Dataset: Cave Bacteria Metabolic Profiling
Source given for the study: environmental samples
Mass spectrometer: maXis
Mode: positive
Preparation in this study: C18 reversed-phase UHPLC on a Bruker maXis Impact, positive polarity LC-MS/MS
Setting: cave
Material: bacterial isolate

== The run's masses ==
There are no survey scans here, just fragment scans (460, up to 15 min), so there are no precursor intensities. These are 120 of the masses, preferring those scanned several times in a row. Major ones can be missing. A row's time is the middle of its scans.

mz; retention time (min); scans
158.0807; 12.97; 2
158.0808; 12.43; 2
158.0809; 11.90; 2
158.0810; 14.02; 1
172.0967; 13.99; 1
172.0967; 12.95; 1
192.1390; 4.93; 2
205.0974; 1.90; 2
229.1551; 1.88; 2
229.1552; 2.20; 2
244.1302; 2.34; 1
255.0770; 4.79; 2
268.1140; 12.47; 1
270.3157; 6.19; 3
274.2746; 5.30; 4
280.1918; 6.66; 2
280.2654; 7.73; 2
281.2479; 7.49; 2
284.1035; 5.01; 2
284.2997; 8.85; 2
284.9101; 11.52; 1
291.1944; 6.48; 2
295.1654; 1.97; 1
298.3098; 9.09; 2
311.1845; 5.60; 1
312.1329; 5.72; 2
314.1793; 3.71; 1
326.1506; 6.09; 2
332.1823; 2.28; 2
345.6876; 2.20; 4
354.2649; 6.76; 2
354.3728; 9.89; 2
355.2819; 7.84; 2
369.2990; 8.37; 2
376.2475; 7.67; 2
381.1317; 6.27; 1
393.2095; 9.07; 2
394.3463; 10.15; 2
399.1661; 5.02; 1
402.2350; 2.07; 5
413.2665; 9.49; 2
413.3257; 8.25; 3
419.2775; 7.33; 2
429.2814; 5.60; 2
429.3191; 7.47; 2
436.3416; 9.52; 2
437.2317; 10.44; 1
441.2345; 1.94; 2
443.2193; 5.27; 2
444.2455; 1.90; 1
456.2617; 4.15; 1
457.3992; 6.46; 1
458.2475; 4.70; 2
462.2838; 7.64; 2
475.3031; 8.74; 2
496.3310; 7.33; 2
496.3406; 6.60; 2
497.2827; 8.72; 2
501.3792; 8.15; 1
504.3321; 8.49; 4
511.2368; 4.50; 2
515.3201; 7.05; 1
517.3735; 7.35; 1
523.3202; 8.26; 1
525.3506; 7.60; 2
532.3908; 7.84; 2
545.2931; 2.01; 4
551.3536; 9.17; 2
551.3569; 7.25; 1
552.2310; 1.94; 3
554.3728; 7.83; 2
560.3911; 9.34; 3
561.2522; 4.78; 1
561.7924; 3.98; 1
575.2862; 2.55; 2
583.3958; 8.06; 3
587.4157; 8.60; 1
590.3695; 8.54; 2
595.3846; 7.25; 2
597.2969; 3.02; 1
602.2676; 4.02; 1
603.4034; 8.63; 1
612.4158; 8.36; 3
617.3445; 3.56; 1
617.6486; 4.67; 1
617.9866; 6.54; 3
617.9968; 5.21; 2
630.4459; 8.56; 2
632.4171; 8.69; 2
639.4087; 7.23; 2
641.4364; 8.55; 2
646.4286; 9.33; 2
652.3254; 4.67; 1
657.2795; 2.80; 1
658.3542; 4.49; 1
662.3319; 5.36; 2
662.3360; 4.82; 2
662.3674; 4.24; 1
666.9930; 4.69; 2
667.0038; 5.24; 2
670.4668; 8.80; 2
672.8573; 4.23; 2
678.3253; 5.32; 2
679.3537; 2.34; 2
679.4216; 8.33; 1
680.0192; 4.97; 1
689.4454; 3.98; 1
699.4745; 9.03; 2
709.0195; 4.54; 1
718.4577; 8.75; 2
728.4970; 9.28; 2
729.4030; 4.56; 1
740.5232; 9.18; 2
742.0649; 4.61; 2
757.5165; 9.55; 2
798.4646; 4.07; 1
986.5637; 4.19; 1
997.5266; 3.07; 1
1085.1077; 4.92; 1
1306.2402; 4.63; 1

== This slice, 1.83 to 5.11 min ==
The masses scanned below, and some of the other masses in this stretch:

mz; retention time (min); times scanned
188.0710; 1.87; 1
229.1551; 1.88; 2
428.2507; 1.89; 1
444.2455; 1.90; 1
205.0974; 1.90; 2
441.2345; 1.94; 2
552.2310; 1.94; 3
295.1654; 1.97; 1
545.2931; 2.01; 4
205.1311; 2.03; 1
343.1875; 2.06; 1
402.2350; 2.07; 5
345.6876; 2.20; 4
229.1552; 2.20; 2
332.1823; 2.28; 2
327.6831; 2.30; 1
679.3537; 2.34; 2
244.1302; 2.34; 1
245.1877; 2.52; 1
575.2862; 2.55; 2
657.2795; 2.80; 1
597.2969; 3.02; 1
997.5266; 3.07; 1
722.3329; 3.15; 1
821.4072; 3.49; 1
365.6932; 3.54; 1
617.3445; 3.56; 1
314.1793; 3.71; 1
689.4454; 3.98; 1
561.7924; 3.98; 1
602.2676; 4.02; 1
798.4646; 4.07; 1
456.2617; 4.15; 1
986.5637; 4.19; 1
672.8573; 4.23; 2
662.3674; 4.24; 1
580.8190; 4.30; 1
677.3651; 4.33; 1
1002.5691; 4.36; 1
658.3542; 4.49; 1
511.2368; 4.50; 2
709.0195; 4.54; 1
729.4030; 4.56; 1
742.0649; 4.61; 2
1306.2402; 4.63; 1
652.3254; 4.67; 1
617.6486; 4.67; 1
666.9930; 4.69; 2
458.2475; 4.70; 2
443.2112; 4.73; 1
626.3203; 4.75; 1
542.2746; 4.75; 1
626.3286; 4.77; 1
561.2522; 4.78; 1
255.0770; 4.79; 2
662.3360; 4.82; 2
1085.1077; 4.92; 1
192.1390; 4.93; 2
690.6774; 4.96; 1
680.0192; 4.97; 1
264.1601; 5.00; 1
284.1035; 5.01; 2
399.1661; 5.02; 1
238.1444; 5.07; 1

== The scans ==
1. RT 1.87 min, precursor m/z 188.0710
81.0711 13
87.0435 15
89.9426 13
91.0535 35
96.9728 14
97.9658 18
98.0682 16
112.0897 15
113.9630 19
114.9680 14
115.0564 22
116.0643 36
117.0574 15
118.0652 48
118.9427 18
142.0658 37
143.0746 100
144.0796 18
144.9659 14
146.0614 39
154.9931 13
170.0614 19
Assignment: The ion is C11H10NO2+. Some main peaks are unassigned, so the spectrum may be mixed.

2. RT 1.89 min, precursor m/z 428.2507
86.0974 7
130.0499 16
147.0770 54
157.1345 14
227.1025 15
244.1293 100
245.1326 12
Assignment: Likely formula C19H33N5O6 ([M+H]+, ion C19H34N5O6+). Likely class: Polypeptides.
Chance of each structure for C19H33N5O6 [M+H]+:
0.14 CCC(C)C(NC(=O)C(C)N)C(=O)N1CCCC1C(=O)NC(CCC(N)=O)C(=O)O (in silico)
0.09 CC(C)CC(NC(=O)C(C)N)C(=O)N1CCCC1C(=O)NC(CCC(N)=O)C(=O)O (in silico)
0.77 none of these
Peak assignments:
244.1293 C10H18N3O4+
227.1025 C10H15N2O4+
157.1345 C8H17N2O+
147.0770 C5H11N2O3+
130.0499 C5H8NO3+
86.0974 C5H12N+

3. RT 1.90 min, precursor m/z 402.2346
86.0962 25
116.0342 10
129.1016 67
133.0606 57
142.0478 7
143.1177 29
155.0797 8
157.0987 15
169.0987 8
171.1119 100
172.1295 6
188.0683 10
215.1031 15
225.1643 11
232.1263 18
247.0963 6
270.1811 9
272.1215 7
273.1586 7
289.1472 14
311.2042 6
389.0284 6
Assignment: Likely formula C17H31N5O6 ([M+H]+, ion C17H32N5O6+). Likely class: Polypeptides.
Chance of each structure for C17H31N5O6 [M+H]+:
0.07 CC(C)CC(N)C(=O)NCC(=O)NC(C(=O)NC(CC(N)=O)C(=O)O)C(C)C (in silico)
0.06 CCC(C)C(N)C(=O)NCC(=O)NC(C(=O)NC(CC(N)=O)C(=O)O)C(C)C (in silico)
0.87 none of these
Peak assignments:
272.1215 C11H18N3O5+
270.1811 C13H24N3O3+
247.0963 C14H15O4+
215.1031 C9H15N2O4+
171.1119 C8H15N2O2+
169.0987 C8H13N2O2+
157.0987 C7H13N2O2+
143.1177 C7H15N2O+
133.0606 C4H9N2O3+
129.1016 C6H13N2O+
116.0342 C4H6NO3+
86.0962 C5H12N+

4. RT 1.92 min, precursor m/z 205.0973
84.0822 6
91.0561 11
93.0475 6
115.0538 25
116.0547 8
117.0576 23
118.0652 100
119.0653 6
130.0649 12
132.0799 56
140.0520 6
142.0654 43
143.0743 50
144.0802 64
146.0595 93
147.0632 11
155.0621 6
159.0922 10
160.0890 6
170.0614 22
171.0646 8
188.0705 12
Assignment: [M+H]+ of C11H12N2O2. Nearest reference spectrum Tryptophan, NC(Cc1c[nH]c2ccccc12)C(=O)O; the fit is partial, so an isomer is as likely.
Peak assignments:
188.0705 C11H10NO2+ (loss of NH3)
170.0614 C11H8NO+ (loss of H2O + NH3)
159.0922 C10H11N2+ (loss of CH2O2)
146.0595 C9H8NO+ (loss of C2H5NO)
144.0802 C10H10N+ (loss of CH3NO2)
142.0654 C10H8N+ (loss of CH5NO2)
132.0799 C9H10N+ (loss of C2H3NO2)
130.0649 C9H8N+ (loss of C2H5NO2)
118.0652 C8H8N+ (loss of C3H5NO2)
115.0538 C9H7+ (loss of C2H6N2O2)
91.0561 C7H7+

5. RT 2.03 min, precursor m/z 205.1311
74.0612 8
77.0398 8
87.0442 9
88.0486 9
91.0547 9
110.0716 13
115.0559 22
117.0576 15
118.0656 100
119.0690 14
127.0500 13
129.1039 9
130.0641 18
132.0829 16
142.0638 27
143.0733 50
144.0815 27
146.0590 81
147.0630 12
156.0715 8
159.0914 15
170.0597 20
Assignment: Precursor loses C3H9N to 146.0590. By mass alone: 129.1039 C6H13N2O+, 74.0612 C3H8NO+. Ranked ion formulas (unconfirmed): C12H17N2O+, score 0.30.

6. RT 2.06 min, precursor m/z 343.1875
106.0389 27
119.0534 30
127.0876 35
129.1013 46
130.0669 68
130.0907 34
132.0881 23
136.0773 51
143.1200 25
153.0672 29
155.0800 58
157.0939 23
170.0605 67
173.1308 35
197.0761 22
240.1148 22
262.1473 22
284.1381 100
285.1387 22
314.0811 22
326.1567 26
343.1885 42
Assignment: Unknown.

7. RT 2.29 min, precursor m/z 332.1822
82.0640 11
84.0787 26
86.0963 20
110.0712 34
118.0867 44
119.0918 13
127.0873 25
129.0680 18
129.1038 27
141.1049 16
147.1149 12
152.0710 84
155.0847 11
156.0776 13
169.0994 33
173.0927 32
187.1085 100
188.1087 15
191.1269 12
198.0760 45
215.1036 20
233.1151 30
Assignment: Likely formula C14H25N3O6 ([M+H]+, ion C14H26N3O6+).
Chance of each structure for C14H25N3O6 [M+H]+:
0.11 Asp-Val-Val, CC(C)C(NC(=O)C(NC(=O)C(N)CC(=O)O)C(C)C)C(=O)O
0.89 none of these
Peak assignments:
233.1151 C9H17N2O5+ (loss of C5H9NO)
215.1036 C9H15N2O4+
198.0760 C9H12NO4+
191.1269 C9H19O4+
188.1087 C12H14NO+
187.1085 C8H15N2O3+
173.0927 C7H13N2O3+
169.0994 C13H13+
156.0776 C6H10N3O2+
155.0847 C12H11+
152.0710 C8H10NO2+
129.1038 C6H13N2O+
127.0873 C6H11N2O+
118.0867 C5H12NO2+
110.0712 C5H8N3+
86.0963 C5H12N+
82.0640 C5H8N+

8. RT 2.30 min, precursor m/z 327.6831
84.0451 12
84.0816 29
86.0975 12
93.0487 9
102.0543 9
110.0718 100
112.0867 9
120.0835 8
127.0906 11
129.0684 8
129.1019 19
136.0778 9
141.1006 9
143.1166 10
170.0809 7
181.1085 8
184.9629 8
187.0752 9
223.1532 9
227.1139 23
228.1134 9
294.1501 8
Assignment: By mass alone: 102.0543 C4H8NO2+, 86.0975 C5H12N+, 84.0816 C5H10N+, 84.0451 C4H6NO+. Commonly read as 84.0816 (lysine or pipecolate immonium), though other structures fit.

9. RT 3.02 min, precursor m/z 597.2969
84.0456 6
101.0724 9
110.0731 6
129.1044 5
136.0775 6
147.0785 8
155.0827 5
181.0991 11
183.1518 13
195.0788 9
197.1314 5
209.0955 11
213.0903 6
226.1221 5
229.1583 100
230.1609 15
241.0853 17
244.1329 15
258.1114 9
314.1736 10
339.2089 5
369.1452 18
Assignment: By mass alone: 101.0724 C4H9N2O+, 84.0456 C4H6NO+.

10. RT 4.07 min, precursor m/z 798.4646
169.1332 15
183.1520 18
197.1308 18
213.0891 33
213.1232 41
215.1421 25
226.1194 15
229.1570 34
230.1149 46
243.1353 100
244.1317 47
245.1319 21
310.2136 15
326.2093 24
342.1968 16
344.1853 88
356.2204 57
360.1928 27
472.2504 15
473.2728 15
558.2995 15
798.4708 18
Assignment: Likely formula C37H63N7O12 ([M+H]+, ion C37H64N7O12+).
Peak assignments:
798.4708 C37H64N7O12+ (precursor)
245.1319 C19H17+
226.1194 C10H16N3O3+
215.1421 C15H19O+
213.1232 C10H17N2O3+
169.1332 C9H17N2O+

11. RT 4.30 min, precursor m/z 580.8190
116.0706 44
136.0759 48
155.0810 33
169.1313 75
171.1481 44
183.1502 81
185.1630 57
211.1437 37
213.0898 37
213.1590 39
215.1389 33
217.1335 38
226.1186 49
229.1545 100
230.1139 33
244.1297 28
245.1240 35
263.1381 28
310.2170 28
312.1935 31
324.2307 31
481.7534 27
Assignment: By mass alone: 116.0706 C5H10NO2+.

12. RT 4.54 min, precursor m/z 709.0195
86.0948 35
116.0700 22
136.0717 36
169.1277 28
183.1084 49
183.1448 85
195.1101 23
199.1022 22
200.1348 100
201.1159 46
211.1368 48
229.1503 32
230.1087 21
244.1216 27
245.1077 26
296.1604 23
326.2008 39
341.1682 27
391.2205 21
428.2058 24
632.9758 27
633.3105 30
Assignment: By mass alone: 116.0700 C5H10NO2+, 86.0948 C5H12N+. Commonly read as 86.0948 (leucine or isoleucine immonium), though other structures fit.

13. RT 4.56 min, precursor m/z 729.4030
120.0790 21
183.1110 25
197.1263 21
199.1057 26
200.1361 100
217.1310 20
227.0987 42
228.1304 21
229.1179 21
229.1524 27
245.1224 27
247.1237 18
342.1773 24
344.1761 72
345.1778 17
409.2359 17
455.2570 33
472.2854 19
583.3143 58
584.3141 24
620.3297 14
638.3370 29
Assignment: Precursor loses C3H9NO2 to 638.3370.

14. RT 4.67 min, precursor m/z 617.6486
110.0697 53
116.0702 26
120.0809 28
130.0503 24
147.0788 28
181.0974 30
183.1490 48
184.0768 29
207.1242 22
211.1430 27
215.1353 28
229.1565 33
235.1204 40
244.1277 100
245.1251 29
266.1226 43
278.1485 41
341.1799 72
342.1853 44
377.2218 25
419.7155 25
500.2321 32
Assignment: By mass alone: 116.0702 C5H10NO2+.

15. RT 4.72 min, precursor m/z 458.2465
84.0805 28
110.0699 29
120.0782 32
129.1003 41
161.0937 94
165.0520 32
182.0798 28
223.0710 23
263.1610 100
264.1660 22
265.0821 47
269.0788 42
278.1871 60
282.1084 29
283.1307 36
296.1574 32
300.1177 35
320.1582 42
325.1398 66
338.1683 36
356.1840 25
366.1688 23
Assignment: Precursor loses C6H12O6 to 278.1871. By mass alone: 84.0805 C5H10N+. Commonly read as 84.0805 (lysine or pipecolate immonium), though other structures fit.

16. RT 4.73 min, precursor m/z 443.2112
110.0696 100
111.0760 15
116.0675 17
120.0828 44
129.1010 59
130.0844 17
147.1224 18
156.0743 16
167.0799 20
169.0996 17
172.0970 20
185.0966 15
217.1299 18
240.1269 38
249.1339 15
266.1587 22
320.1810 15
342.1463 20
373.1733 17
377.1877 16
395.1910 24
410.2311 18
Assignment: Ranked ion formulas (unconfirmed): C23H31N4O3S+, score 0.09.

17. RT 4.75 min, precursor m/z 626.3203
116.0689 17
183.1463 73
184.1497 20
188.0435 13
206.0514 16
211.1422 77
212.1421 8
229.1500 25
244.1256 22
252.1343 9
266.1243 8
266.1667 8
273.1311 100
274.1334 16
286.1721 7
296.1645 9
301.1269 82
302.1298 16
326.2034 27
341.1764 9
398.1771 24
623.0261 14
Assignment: Likely formula C31H43N7O7 ([M+H]+, ion C31H44N7O7+).
Peak assignments:
398.1771 C15H24N7O6+
326.2034 C11H28N5O6+
286.1721 C8H24N5O6+
266.1667 C17H20N3+
252.1343 C12H18N3O3+
244.1256 C5H18N5O6+
212.1421 C15H18N+

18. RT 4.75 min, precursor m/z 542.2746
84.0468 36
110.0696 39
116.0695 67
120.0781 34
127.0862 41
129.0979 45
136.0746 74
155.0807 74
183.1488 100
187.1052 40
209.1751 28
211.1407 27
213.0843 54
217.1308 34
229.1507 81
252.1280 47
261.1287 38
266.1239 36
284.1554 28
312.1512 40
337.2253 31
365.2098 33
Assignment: By mass alone: 116.0695 C5H10NO2+.

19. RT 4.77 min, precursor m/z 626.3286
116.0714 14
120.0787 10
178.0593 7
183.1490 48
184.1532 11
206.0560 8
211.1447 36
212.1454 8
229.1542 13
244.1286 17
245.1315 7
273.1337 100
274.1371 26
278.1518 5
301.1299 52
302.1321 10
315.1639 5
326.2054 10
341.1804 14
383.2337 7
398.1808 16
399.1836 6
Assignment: Likely formula C31H43N7O7 ([M+H]+, ion C31H44N7O7+).
Peak assignments:
229.1542 C11H21N2O3+
211.1447 C11H19N2O2+
206.0560 C9H8N3O3+
183.1490 C10H19N2O+
116.0714 C5H10NO2+

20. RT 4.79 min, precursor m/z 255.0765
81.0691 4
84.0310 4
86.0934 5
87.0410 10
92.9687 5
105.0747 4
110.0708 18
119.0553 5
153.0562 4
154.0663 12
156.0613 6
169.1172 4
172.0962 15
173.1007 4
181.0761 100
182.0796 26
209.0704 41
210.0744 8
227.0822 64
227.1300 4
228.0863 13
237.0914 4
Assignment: Likely formula C14H10N2O3 ([M+H]+, ion C14H11N2O3+). This scan alone may not settle the call.
Peak assignments:
227.0822 C13H11N2O2+ (loss of CO)
209.0704 C13H9N2O+ (loss of CH2O2)
181.0761 C12H9N2+ (loss of C2H2O3)
154.0663 C11H8N+

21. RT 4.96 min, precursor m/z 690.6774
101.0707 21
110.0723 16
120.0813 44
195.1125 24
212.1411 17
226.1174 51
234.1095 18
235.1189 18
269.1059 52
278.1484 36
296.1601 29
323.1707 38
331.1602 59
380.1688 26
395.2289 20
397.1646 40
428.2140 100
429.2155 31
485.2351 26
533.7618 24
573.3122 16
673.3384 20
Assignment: By mass alone: 101.0707 C4H9N2O+.

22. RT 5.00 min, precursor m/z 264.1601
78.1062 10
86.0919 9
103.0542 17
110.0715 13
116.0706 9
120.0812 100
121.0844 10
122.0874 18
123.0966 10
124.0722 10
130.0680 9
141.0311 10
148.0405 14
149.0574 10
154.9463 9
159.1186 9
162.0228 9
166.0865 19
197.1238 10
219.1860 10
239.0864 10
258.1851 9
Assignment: Tentatively Phe-C6:0, CCCCCC(=O)NC(Cc1ccccc1)C(=O)O or a related isomer (C15H21NO3, [M+H]+). Likely class: Carboxylic acids and derivatives.
Chance of each structure for C15H21NO3 [M+H]+:
0.31 Phe-C6:0, CCCCCC(=O)NC(Cc1ccccc1)C(=O)O
0.17 2-(4-methylpentanoylamino)-3-phenylpropanoic acid, CC(C)CCC(=O)NC(Cc1ccccc1)C(=O)O
0.03 2-(3,3-dimethylbutanoylamino)-3-phenylpropanoic acid, CC(C)(C)CC(=O)NC(Cc1ccccc1)C(=O)O
0.49 none of these
Peak assignments:
166.0865 C9H12NO2+ (loss of C6H10O)
159.1186 C12H15+
148.0405 C8H6NO2+
120.0812 C8H10N+
116.0706 C5H10NO2+
103.0542 C8H7+

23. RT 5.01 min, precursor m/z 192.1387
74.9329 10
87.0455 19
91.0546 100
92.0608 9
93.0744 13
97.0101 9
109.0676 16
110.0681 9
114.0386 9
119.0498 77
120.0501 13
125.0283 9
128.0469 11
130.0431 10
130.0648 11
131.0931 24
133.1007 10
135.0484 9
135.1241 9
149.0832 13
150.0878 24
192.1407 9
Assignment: Likely formula C12H17NO ([M+H]+, ion C12H18NO+). Likely class: Benzene and substituted derivatives.
Chance of each structure for C12H17NO [M+H]+:
0.25 DEET, CCN(CC)C(=O)c1cccc(C)c1
0.75 none of these
Peak assignments:
192.1407 C12H18NO+ (precursor)
133.1007 C10H13+ (loss of C2H5NO)
130.0648 C9H8N+
119.0498 C8H7O+ (loss of C4H11N)
91.0546 C7H7+

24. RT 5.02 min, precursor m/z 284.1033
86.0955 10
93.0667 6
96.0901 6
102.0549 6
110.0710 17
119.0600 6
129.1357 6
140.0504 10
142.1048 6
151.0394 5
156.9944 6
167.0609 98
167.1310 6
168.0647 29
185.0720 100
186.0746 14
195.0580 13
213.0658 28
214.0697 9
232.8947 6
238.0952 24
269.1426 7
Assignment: Likely formula C15H13N3O3 ([M+H]+, ion C15H14N3O3+). Likely class: Indoles and derivatives.
Chance of each structure for C15H13N3O3 [M+H]+:
0.51 2-(9H-pyrido[3,4-b]indole-3-carbonylamino)propanoic acid, CC(NC(=O)c1cc2c(cn1)[nH]c1ccccc12)C(=O)O
0.08 CC(NC(=O)c1nccc2c1[nH]c1ccccc12)C(=O)O (in silico)
0.41 none of these
Peak assignments:
238.0952 C14H12N3O+ (loss of CH2O2)
213.0658 C12H9N2O2+ (loss of C3H5NO)
185.0720 C11H9N2O+ (loss of C4H5NO2)
167.0609 C11H7N2+
151.0394 C8H7O3+
140.0504 C10H6N+
119.0600 C7H7N2+
110.0710 C5H8N3+
102.0549 C4H8NO2+

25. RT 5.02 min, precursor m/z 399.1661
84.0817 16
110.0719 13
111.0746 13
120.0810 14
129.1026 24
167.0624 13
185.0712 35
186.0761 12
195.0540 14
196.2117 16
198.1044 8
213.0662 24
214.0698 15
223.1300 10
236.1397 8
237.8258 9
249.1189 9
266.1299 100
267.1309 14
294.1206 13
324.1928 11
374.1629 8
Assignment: Likely formula C20H22N4O5 ([M+H]+, ion C20H23N4O5+). This scan alone may not settle the call.
Chance of each structure for C20H22N4O5 [M+H]+:
0.17 CC(C)C(NC(=O)c1cc2c(cn1)[nH]c1ccccc12)C(=O)NC(CO)C(=O)O (in silico)
0.83 none of these
Peak assignments:
266.1299 C16H16N3O+
249.1189 C8H17N4O5+
236.1397 C12H18N3O2+
213.0662 C12H9N2O2+
195.0540 C12H7N2O+
185.0712 C11H9N2O+
167.0624 C11H7N2+
129.1026 C6H13N2O+
120.0810 C8H10N+
110.0719 C5H8N3+
84.0817 C5H10N+

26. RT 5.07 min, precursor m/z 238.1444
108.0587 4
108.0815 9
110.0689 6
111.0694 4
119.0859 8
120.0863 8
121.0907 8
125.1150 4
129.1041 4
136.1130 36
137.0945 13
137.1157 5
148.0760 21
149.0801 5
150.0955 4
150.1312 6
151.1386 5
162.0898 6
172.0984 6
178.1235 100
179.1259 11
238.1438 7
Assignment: Likely formula C13H19NO3 ([M+H]+, ion C13H20NO3+).
Peak assignments:
238.1438 C13H20NO3+ (precursor)
178.1235 C11H16NO+ (loss of C2H4O2)
172.0984 C8H14NO3+ (loss of C5H6)
162.0898 C10H12NO+ (loss of C3H8O2)
148.0760 C9H10NO+ (loss of C4H10O2)
137.0945 C9H13O+
136.1130 C9H14N+
119.0859 C9H11+
108.0815 C7H10N+

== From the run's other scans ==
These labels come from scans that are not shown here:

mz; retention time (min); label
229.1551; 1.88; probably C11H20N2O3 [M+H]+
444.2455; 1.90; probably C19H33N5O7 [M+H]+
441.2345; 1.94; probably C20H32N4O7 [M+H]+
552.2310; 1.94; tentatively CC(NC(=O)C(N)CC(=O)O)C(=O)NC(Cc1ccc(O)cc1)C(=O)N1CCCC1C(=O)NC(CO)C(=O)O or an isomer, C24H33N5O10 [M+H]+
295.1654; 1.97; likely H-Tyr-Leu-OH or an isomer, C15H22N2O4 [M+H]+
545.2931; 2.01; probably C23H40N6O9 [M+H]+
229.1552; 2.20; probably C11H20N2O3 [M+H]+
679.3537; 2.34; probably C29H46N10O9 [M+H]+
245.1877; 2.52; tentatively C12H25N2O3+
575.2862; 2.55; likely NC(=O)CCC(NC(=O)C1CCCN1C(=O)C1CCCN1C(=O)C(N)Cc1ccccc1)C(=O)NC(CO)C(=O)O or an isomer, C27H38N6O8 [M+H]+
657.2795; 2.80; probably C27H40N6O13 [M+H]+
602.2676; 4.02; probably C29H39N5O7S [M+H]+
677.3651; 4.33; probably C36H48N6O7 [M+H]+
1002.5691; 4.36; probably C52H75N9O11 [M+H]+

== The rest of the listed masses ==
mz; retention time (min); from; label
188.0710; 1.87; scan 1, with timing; probably [M+H-NH3]+ of the molecule that gives 205.0974 (tentatively Tryptophan or an isomer)
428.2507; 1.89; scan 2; probably C19H33N5O6 [M+H]+
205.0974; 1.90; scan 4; tentatively Tryptophan or an isomer, C11H12N2O2 [M+H]+
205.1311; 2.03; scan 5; unlabelled
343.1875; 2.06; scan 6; unlabelled
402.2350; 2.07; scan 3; probably C17H31N5O6 [M+H]+
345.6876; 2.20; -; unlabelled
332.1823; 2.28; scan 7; probably C14H25N3O6 [M+H]+
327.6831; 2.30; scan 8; unlabelled
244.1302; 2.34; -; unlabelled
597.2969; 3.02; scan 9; unlabelled
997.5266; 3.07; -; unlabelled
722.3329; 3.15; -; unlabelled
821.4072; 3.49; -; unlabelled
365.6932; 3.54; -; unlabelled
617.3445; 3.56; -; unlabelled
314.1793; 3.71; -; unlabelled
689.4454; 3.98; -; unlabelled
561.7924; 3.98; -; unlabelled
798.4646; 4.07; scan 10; probably C37H63N7O12 [M+H]+
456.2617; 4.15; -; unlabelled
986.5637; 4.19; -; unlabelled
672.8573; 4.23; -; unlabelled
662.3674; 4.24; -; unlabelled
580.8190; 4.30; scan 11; unlabelled
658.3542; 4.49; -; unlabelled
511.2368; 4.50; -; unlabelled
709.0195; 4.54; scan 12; unlabelled
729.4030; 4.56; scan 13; unlabelled
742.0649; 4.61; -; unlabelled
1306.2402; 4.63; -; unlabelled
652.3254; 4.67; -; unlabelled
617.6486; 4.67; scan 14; unlabelled
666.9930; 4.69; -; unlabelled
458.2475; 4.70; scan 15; unlabelled
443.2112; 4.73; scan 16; unlabelled
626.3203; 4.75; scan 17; probably C31H43N7O7 [M+H]+
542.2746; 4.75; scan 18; unlabelled
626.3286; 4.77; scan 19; probably C31H43N7O7 [M+H]+
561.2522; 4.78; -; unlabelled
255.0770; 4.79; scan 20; probably C14H10N2O3 [M+H]+
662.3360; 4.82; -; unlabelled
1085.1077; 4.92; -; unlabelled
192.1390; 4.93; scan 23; probably C12H17NO [M+H]+
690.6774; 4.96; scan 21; unlabelled
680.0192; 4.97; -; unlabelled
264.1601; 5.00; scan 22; tentatively Phe-C6:0 or an isomer, C15H21NO3 [M+H]+
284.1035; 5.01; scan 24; probably C15H13N3O3 [M+H]+
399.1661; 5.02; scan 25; probably C20H22N4O5 [M+H]+
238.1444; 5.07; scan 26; probably C13H19NO3 [M+H]+

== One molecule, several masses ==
- At 1.90 min, 2 masses probably come from one molecule, tentatively Tryptophan or an isomer (C11H12N2O2): 205.0974 [M+H]+ and 188.0710 [M+H-NH3]+.